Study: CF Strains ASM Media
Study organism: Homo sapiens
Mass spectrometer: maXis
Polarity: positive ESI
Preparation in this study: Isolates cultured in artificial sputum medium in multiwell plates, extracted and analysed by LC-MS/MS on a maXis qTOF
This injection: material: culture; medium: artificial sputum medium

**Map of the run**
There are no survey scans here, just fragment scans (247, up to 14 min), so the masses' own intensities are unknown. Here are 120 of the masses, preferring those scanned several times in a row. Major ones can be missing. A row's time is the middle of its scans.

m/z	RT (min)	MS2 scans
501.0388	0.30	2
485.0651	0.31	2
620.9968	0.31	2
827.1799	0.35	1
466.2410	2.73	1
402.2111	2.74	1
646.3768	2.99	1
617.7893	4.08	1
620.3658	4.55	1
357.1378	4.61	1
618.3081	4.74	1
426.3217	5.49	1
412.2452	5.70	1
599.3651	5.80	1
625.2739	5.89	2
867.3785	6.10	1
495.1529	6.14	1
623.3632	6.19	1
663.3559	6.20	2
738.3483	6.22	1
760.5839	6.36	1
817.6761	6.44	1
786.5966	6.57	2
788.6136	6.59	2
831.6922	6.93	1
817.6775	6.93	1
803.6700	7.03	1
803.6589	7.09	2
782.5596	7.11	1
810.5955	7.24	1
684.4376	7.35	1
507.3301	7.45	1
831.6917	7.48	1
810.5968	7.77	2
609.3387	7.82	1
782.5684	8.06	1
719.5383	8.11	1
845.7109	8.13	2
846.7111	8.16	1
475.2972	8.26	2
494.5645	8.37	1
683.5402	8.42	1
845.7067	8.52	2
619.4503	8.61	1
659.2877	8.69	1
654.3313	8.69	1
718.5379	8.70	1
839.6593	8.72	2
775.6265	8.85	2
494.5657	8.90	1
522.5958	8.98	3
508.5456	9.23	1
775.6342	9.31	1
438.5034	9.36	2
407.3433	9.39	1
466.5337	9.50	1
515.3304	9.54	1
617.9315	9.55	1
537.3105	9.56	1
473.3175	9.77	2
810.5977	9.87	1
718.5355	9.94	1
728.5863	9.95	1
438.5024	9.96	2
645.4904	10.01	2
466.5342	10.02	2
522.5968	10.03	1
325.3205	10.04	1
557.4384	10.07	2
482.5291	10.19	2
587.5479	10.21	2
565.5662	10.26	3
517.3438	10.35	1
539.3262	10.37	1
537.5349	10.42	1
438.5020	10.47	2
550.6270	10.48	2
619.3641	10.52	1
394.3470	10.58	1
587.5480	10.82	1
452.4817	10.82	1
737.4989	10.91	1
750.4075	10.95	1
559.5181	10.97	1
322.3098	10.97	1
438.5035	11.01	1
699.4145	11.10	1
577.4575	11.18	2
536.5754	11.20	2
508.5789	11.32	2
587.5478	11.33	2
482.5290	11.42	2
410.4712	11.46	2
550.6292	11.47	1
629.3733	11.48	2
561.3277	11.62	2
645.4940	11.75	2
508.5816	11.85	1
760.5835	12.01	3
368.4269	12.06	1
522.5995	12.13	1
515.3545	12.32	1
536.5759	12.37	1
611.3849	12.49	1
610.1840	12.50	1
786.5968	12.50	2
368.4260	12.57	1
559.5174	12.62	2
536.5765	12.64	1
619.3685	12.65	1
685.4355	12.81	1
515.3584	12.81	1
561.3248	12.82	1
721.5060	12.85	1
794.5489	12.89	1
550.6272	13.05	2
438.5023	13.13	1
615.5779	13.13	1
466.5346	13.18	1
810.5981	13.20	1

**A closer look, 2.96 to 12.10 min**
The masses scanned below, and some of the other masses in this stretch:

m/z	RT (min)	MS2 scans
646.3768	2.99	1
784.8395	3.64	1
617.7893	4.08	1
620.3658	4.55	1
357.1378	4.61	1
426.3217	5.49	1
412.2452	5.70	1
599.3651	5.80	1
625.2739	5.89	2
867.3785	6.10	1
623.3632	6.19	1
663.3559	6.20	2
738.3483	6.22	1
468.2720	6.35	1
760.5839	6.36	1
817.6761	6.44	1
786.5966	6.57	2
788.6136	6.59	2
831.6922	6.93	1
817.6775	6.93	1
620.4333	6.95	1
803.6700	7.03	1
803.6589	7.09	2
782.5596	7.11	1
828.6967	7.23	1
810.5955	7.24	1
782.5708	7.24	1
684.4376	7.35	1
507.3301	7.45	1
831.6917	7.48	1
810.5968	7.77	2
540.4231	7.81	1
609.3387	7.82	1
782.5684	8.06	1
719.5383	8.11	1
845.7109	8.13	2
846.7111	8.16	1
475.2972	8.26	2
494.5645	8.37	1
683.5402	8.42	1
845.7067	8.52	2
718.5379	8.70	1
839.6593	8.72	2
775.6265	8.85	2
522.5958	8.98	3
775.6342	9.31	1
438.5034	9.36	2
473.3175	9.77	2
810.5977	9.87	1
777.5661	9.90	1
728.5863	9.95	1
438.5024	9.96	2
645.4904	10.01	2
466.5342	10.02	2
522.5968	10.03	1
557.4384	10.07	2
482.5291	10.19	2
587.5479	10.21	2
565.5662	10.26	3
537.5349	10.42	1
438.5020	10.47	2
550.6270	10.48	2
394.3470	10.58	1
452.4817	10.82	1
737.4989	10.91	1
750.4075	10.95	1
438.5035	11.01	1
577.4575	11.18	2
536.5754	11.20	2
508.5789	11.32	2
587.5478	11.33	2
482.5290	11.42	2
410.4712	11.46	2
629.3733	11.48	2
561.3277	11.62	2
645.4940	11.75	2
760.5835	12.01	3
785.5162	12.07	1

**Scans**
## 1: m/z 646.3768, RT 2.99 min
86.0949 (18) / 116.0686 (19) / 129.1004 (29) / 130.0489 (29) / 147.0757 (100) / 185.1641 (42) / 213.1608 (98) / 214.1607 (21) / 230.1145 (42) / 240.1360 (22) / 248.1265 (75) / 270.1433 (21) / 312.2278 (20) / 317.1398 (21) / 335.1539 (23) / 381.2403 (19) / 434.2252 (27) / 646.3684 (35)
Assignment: Low-mass fragments fit 147.0757 C5H11N2O3+.

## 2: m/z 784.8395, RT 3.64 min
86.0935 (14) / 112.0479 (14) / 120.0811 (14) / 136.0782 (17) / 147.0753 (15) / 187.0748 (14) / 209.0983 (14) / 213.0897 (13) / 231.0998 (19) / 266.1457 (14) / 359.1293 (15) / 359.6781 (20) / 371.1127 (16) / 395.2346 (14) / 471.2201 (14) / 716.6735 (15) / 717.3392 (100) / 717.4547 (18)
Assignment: Low-mass fragments fit 147.0753 C5H11N2O3+, 120.0811 C8H10N+.

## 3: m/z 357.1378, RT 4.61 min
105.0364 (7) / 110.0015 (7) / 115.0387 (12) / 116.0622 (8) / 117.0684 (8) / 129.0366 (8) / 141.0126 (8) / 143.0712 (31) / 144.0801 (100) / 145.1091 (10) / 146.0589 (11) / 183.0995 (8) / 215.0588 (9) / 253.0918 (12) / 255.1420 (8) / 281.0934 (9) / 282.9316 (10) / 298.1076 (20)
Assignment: Tentative composition C18H21N4O2S+. Confidence 0.57.
Ranked candidates for C18H20N4O2S [M+H]+: bacillamide C, CC(=O)NC(C)c1nc(C(=O)NCCc2c[nH]c3ccccc23)cs1 (0.37); not listed (0.63)
Fragment ions: 105.0364: C4H9OS+; 129.0366: C6H9OS+; 141.0126: C5H5N2OS+; 144.0801: C10H10N+; 145.1091: C5H13N4O+

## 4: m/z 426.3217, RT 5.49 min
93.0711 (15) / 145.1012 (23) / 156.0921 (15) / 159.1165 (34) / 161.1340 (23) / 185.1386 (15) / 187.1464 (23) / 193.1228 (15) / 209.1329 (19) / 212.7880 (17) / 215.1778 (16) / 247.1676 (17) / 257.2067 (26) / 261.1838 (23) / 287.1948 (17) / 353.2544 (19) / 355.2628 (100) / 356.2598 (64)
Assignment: The ion is C24H44NO5+.

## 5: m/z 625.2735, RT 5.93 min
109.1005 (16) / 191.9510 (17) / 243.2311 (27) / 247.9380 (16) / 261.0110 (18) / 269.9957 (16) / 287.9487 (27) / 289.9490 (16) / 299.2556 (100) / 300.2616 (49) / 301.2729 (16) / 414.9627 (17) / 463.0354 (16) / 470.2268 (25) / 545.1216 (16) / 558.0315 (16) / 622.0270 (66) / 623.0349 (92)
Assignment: Tentative composition C24H51O14P2+. A better scan would help confirm this. Some main peaks are unassigned, so the spectrum may be mixed.

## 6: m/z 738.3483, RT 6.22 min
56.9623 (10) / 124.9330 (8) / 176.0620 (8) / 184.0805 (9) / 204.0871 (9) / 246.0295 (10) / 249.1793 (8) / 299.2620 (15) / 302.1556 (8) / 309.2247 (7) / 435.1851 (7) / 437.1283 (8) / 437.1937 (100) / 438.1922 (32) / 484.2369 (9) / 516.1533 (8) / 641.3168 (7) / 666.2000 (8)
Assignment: Ranked ion formulas (unconfirmed): C40H52NO12+ 0.10.

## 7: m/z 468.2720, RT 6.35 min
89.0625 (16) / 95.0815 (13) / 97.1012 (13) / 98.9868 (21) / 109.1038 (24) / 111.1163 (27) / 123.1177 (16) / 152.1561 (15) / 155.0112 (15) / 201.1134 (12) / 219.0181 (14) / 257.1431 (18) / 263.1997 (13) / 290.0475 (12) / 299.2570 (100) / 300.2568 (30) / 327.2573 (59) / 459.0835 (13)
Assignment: Tentatively the lipid PE 16:0 (C21H42NO8P, [M+H]+). Confidence 0.57.
Fragment ions: 97.1012: C7H13+; 111.1163: C8H15+; 123.1177: C9H15+; 155.0112: C3H8O5P+; 201.1134: C10H17O4+; 299.2570: C18H35O3+ (loss of C3H8NO5P)

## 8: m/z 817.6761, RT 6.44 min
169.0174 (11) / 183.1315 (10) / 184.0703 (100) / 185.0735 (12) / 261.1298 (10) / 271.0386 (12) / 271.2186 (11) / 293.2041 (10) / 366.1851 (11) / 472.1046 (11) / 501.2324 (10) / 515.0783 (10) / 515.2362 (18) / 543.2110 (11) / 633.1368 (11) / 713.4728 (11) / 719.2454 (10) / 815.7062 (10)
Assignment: Tentative composition C46H94N2O7P+. A better scan would help confirm this.

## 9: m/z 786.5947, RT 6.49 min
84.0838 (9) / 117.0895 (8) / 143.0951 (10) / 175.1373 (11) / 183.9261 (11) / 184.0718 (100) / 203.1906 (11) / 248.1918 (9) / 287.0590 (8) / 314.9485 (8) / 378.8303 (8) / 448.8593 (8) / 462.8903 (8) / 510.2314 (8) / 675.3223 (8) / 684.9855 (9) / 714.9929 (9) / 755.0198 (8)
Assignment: Tentative composition C44H85NO8P+. A better scan would help confirm this. Confidence 0.90.
Fragment ions: 184.0718: C5H15NO4P+

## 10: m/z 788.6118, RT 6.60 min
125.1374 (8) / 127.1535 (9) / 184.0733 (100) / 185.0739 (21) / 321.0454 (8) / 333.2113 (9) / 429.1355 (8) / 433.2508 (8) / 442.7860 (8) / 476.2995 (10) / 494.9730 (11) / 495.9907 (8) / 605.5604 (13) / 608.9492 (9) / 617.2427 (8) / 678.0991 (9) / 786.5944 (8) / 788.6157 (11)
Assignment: Tentatively the lipid PC 36:1 (C44H86NO8P, [M+H]+). Confidence 0.57.
Fragment ions: 184.0733: C5H15NO4P+; 605.5604: C36H78O4P+ (loss of C8H9NO4); 788.6157: precursor

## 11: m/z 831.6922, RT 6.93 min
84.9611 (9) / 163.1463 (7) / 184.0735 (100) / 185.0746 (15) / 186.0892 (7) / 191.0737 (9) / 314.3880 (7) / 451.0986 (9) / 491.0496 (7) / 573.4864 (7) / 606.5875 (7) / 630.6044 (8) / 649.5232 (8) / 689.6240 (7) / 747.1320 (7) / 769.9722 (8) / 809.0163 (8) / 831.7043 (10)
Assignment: Tentative composition C47H96N2O7P+. Confidence 0.57.
Fragment ions: 184.0735: C5H15NO4P+; 186.0892: C5H17NO4P+; 649.5232: C35H74N2O6P+ (loss of C12H22O); 831.7043: precursor

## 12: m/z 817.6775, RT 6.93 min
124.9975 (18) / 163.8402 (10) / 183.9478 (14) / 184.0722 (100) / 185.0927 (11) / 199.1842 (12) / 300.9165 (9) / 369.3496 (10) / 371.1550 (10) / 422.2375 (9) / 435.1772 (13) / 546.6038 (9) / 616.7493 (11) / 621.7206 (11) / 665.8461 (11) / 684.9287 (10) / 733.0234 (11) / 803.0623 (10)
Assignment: Tentatively the lipid PC O-38:2 (C46H90NO7P, [M+NH4]+). A better scan would help confirm this. Confidence 0.69.
Fragment ions: 124.9975: C4HN2O3+; 184.0722: C5H15NO4P+

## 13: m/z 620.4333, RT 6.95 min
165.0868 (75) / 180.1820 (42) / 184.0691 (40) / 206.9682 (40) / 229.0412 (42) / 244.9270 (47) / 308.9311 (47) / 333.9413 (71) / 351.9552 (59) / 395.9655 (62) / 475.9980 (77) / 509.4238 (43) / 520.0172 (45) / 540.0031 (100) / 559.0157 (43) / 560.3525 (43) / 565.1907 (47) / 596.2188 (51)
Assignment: Tentative composition C32H62NO10+. A better scan would help confirm this. Some main peaks are unassigned, so the spectrum may be mixed.

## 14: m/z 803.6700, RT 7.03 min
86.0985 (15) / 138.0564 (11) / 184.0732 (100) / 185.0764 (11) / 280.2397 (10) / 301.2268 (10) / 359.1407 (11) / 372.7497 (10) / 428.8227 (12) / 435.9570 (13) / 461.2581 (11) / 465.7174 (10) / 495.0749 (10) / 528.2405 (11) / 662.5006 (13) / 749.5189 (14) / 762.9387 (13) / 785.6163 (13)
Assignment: Tentative composition C45H92N2O7P+. A better scan would help confirm this.

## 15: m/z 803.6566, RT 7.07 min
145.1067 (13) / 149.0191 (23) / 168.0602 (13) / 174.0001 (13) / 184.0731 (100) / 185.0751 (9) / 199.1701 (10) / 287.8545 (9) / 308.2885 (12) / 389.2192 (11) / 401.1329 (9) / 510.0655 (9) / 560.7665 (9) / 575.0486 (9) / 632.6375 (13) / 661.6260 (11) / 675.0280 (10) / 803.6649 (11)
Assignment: Tentative composition C45H92N2O7P+. A better scan would help confirm this. Confidence 0.78.
Fragment ions: 184.0731: C5H15NO4P+; 199.1701: C12H23O2+; 632.6375: C42H82NO2+ (loss of C3H10NO5P); 803.6649: precursor

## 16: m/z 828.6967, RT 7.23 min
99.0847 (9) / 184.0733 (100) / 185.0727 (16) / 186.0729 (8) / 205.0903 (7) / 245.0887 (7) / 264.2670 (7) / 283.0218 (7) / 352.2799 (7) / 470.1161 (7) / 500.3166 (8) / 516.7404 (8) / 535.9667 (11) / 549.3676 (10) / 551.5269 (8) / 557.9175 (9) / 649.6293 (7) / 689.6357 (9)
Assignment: Likely formula C47H91N2O6P ([M+NH4]+, ion C47H95N3O6P+). Confidence 0.80. Likely class: Sphingolipids.
Fragment ions: 184.0733: C5H15NO4P+; 245.0887: C6H18N2O6P+; 264.2670: C18H34N+

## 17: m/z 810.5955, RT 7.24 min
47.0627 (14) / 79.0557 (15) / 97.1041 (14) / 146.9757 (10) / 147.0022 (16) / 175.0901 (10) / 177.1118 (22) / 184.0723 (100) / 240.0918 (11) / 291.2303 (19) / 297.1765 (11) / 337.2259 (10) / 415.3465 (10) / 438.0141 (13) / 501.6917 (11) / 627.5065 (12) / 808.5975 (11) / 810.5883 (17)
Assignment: Tentatively the lipid PC 38:4 (C46H84NO8P, [M+H]+). A better scan would help confirm this. Confidence 0.68.
Fragment ions: 184.0723: C5H15NO4P+; 291.2303: C19H31O2+

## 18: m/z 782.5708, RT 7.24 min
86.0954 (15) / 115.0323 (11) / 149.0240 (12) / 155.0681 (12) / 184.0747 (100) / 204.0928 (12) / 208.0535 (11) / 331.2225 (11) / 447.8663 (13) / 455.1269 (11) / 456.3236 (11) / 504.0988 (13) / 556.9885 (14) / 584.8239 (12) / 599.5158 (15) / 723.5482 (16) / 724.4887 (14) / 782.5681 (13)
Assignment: Tentative composition C44H81NO8P+. Confidence 0.90.
Fragment ions: 86.0954: C5H12N+; 149.0240: C8H5O3+; 456.3236: C25H47NO4P+; 724.4887: C40H71NO8P+ (loss of C4H10); 782.5681: precursor

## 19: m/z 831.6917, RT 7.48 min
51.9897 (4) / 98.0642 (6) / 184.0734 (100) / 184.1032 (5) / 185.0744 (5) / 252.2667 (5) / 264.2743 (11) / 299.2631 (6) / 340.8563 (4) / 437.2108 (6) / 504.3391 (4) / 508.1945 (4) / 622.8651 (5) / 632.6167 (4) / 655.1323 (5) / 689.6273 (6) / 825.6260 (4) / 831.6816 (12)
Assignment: Tentatively the lipid SM 42:1;O3 (C47H95N2O7P, [M+H]+). Confidence 0.57.
Fragment ions: 184.0734: C5H15NO4P+; 252.2667: C17H34N+; 632.6167: C45H78N+

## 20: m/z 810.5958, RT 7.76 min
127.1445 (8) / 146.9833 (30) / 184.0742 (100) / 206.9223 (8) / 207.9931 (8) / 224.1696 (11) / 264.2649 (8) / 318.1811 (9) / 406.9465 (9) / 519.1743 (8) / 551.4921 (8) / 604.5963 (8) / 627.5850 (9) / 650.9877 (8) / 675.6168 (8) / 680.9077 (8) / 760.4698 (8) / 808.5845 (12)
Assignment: Tentatively the lipid PC 38:4 (C46H84NO8P, [M+H]+). Confidence 0.57.
Fragment ions: 146.9833: C4H4O4P+; 318.1811: C15H29NO4P+; 627.5850: C39H80O3P+ (loss of C7H5NO5)

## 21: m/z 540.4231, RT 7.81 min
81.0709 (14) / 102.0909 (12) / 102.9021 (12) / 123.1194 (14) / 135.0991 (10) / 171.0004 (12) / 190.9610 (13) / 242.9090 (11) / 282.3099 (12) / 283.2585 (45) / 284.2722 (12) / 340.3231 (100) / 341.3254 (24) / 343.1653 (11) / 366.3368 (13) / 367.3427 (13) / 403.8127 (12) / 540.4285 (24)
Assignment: Tentative composition C31H58NO6+. A better scan would help confirm this.

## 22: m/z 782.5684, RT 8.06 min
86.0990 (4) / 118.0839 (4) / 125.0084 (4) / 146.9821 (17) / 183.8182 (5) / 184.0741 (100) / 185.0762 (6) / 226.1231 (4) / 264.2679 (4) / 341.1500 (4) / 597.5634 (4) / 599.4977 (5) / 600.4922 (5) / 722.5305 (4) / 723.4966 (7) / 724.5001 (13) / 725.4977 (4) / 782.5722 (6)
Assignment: Likely formula C44H80NO8P ([M+H]+, ion C44H81NO8P+). Confidence 0.90.
Fragment ions: 184.0741: C5H15NO4P+; 226.1231: C15H16NO+; 264.2679: C18H34N+; 341.1500: C17H26O5P+; 597.5634: C41H73O2+ (loss of C3H8NO6P); 723.4966: C41H72O8P+ (loss of C3H9N); 782.5722: precursor

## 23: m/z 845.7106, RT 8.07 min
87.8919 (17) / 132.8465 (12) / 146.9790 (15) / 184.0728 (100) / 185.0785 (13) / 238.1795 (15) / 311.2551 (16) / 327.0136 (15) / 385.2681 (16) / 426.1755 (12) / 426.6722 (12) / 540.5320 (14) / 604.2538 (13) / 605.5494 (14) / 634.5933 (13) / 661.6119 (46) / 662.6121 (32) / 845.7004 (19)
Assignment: Tentatively the lipid PC O-40:2 (C48H94NO7P, [M+NH4]+).

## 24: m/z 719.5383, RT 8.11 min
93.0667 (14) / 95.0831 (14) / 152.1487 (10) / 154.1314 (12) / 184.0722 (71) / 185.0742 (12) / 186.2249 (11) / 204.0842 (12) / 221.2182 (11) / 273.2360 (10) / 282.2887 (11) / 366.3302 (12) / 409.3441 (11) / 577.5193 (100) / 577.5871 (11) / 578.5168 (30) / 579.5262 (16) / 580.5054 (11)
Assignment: Tentative composition C39H77NO8P+. The selected precursor is its M+1 isotope peak. Confidence 0.63.

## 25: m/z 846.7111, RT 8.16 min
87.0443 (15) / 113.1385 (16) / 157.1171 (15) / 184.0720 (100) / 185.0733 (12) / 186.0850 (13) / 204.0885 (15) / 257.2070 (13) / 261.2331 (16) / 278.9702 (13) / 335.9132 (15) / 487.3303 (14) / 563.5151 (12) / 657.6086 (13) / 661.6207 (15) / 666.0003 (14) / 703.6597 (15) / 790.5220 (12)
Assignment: Tentatively the lipid PC O-40:2 (C48H94NO7P, [M+NH4]+). The selected precursor is its M+1 isotope peak. Confidence 0.68.

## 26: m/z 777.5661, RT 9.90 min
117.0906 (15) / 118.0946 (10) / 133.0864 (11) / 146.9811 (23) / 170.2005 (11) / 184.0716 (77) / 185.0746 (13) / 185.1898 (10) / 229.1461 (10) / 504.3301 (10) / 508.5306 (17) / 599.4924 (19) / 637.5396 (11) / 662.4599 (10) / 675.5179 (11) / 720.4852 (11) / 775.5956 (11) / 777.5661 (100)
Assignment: No annotation.

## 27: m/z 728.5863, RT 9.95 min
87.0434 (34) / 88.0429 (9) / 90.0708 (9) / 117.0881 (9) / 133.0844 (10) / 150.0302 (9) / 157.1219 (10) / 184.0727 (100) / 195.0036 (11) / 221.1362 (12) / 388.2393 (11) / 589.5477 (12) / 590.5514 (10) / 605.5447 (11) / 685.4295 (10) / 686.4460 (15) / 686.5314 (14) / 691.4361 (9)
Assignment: Low-mass fragments fit 87.0434 C4H7O2+.

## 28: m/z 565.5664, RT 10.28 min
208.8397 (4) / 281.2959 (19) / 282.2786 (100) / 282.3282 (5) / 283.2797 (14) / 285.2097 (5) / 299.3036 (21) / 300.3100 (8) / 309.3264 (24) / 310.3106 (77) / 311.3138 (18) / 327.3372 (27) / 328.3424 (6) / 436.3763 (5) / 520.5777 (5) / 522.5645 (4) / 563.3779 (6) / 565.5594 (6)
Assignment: [M+H]+ of C36H72N2O2; probably N-[2-(hexadecanoylamino)ethyl]octadecanamide, CCCCCCCCCCCCCCCCCC(=O)NCCNC(=O)CCCCCCCCCCCCCCC or a near isomer. Confidence 0.71.
Fragment ions: 281.2959: C18H37N2+; 282.2786: C18H36NO+; 299.3036: C18H39N2O+; 309.3264: C20H41N2+; 310.3106: C20H40NO+; 327.3372: C20H43N2O+; 522.5645: C35H72NO+ (loss of HNCO)

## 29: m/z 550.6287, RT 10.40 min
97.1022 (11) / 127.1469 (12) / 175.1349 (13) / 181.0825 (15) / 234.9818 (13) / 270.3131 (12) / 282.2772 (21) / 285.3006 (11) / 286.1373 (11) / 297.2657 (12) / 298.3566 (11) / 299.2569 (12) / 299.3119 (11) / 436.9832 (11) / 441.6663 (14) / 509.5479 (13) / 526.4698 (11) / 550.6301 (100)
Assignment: Tentative composition C38H80N+. Some main peaks are unassigned, so the spectrum may be mixed.

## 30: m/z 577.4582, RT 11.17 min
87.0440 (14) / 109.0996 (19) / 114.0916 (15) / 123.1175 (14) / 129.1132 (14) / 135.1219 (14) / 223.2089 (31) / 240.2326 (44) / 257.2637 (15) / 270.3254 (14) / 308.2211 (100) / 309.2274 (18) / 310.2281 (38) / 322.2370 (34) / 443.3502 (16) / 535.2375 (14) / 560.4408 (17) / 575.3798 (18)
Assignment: Low-mass fragments fit 123.1175 C9H15+, 87.0440 C4H7O2+.

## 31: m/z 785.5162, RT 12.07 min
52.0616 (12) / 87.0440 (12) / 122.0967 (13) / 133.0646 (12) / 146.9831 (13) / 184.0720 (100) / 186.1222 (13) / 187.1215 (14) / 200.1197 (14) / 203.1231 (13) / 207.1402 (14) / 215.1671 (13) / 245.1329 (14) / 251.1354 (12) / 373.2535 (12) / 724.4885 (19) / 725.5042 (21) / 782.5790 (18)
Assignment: Low-mass fragments fit 122.0967 C8H12N+, 87.0440 C4H7O2+.

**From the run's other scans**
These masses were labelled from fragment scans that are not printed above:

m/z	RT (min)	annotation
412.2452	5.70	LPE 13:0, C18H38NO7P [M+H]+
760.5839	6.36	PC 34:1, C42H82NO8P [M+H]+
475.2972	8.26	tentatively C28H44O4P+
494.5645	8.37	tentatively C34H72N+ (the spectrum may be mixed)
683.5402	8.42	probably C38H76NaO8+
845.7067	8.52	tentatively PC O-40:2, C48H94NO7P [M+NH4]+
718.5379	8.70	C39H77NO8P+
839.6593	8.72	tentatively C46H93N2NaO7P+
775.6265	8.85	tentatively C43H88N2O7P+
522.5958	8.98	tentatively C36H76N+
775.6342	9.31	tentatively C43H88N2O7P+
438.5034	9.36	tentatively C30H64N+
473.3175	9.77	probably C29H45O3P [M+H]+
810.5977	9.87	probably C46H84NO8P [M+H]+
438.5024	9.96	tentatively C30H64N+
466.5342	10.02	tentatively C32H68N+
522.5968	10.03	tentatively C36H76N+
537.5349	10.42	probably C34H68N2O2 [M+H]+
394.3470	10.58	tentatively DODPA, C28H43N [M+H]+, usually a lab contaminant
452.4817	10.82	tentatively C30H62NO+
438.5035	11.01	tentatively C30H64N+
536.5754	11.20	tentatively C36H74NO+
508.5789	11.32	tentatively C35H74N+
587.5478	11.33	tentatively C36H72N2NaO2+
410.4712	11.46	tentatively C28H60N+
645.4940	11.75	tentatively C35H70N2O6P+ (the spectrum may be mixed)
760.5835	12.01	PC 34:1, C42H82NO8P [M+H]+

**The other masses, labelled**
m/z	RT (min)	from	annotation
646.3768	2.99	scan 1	unknown
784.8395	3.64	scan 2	unknown
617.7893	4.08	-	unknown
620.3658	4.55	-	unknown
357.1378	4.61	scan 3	tentatively C18H21N4O2S+
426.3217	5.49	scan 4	probably C24H44NO5+
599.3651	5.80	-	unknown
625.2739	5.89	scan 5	tentatively C24H51O14P2+ (the spectrum may be mixed)
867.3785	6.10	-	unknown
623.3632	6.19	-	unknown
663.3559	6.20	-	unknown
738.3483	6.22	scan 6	unknown
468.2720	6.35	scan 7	tentatively PE 16:0, C21H42NO8P [M+H]+
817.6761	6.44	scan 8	tentatively C46H94N2O7P+
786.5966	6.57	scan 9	tentatively C44H85NO8P+
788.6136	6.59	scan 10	tentatively PC 36:1, C44H86NO8P [M+H]+
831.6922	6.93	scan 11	tentatively C47H96N2O7P+
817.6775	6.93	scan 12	tentatively PC O-38:2, C46H90NO7P [M+NH4]+
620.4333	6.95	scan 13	tentatively C32H62NO10+ (the spectrum may be mixed)
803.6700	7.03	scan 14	tentatively C45H92N2O7P+
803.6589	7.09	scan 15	tentatively C45H92N2O7P+
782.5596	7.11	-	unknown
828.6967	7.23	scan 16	probably C47H91N2O6P [M+NH4]+
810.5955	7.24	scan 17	tentatively PC 38:4, C46H84NO8P [M+H]+
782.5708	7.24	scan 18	tentatively C44H81NO8P+
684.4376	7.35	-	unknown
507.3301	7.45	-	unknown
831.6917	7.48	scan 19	tentatively SM 42:1;O3, C47H95N2O7P [M+H]+
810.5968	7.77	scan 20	tentatively PC 38:4, C46H84NO8P [M+H]+
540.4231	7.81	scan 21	tentatively C31H58NO6+
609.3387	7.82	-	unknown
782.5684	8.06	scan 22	probably C44H80NO8P [M+H]+
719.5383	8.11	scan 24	perhaps an isotope peak of C39H77NO8P+
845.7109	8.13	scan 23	tentatively PC O-40:2, C48H94NO7P [M+NH4]+
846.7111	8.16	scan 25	perhaps an isotope peak of C48H98N2O7P+
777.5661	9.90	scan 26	unknown
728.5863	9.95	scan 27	unknown
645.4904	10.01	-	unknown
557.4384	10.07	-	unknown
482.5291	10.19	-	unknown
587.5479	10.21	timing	probably [M+Na]+ of the molecule that gives 565.5662 (likely N-[2-(hexadecanoylamino)ethyl]octadecanamide or an isomer), usually a lab contaminant
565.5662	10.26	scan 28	likely N-[2-(hexadecanoylamino)ethyl]octadecanamide or an isomer, C36H72N2O2 [M+H]+, usually a lab contaminant
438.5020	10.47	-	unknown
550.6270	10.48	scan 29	tentatively C38H80N+ (the spectrum may be mixed)
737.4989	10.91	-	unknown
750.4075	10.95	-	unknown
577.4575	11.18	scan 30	unknown
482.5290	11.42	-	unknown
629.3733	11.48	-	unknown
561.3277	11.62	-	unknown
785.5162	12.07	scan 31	unknown

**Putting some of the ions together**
- At 10.26 min, 2 masses probably come from one molecule, likely N-[2-(hexadecanoylamino)ethyl]octadecanamide or an isomer (C36H72N2O2), usually a lab contaminant: 565.5662 [M+H]+ and 587.5479 [M+Na]+.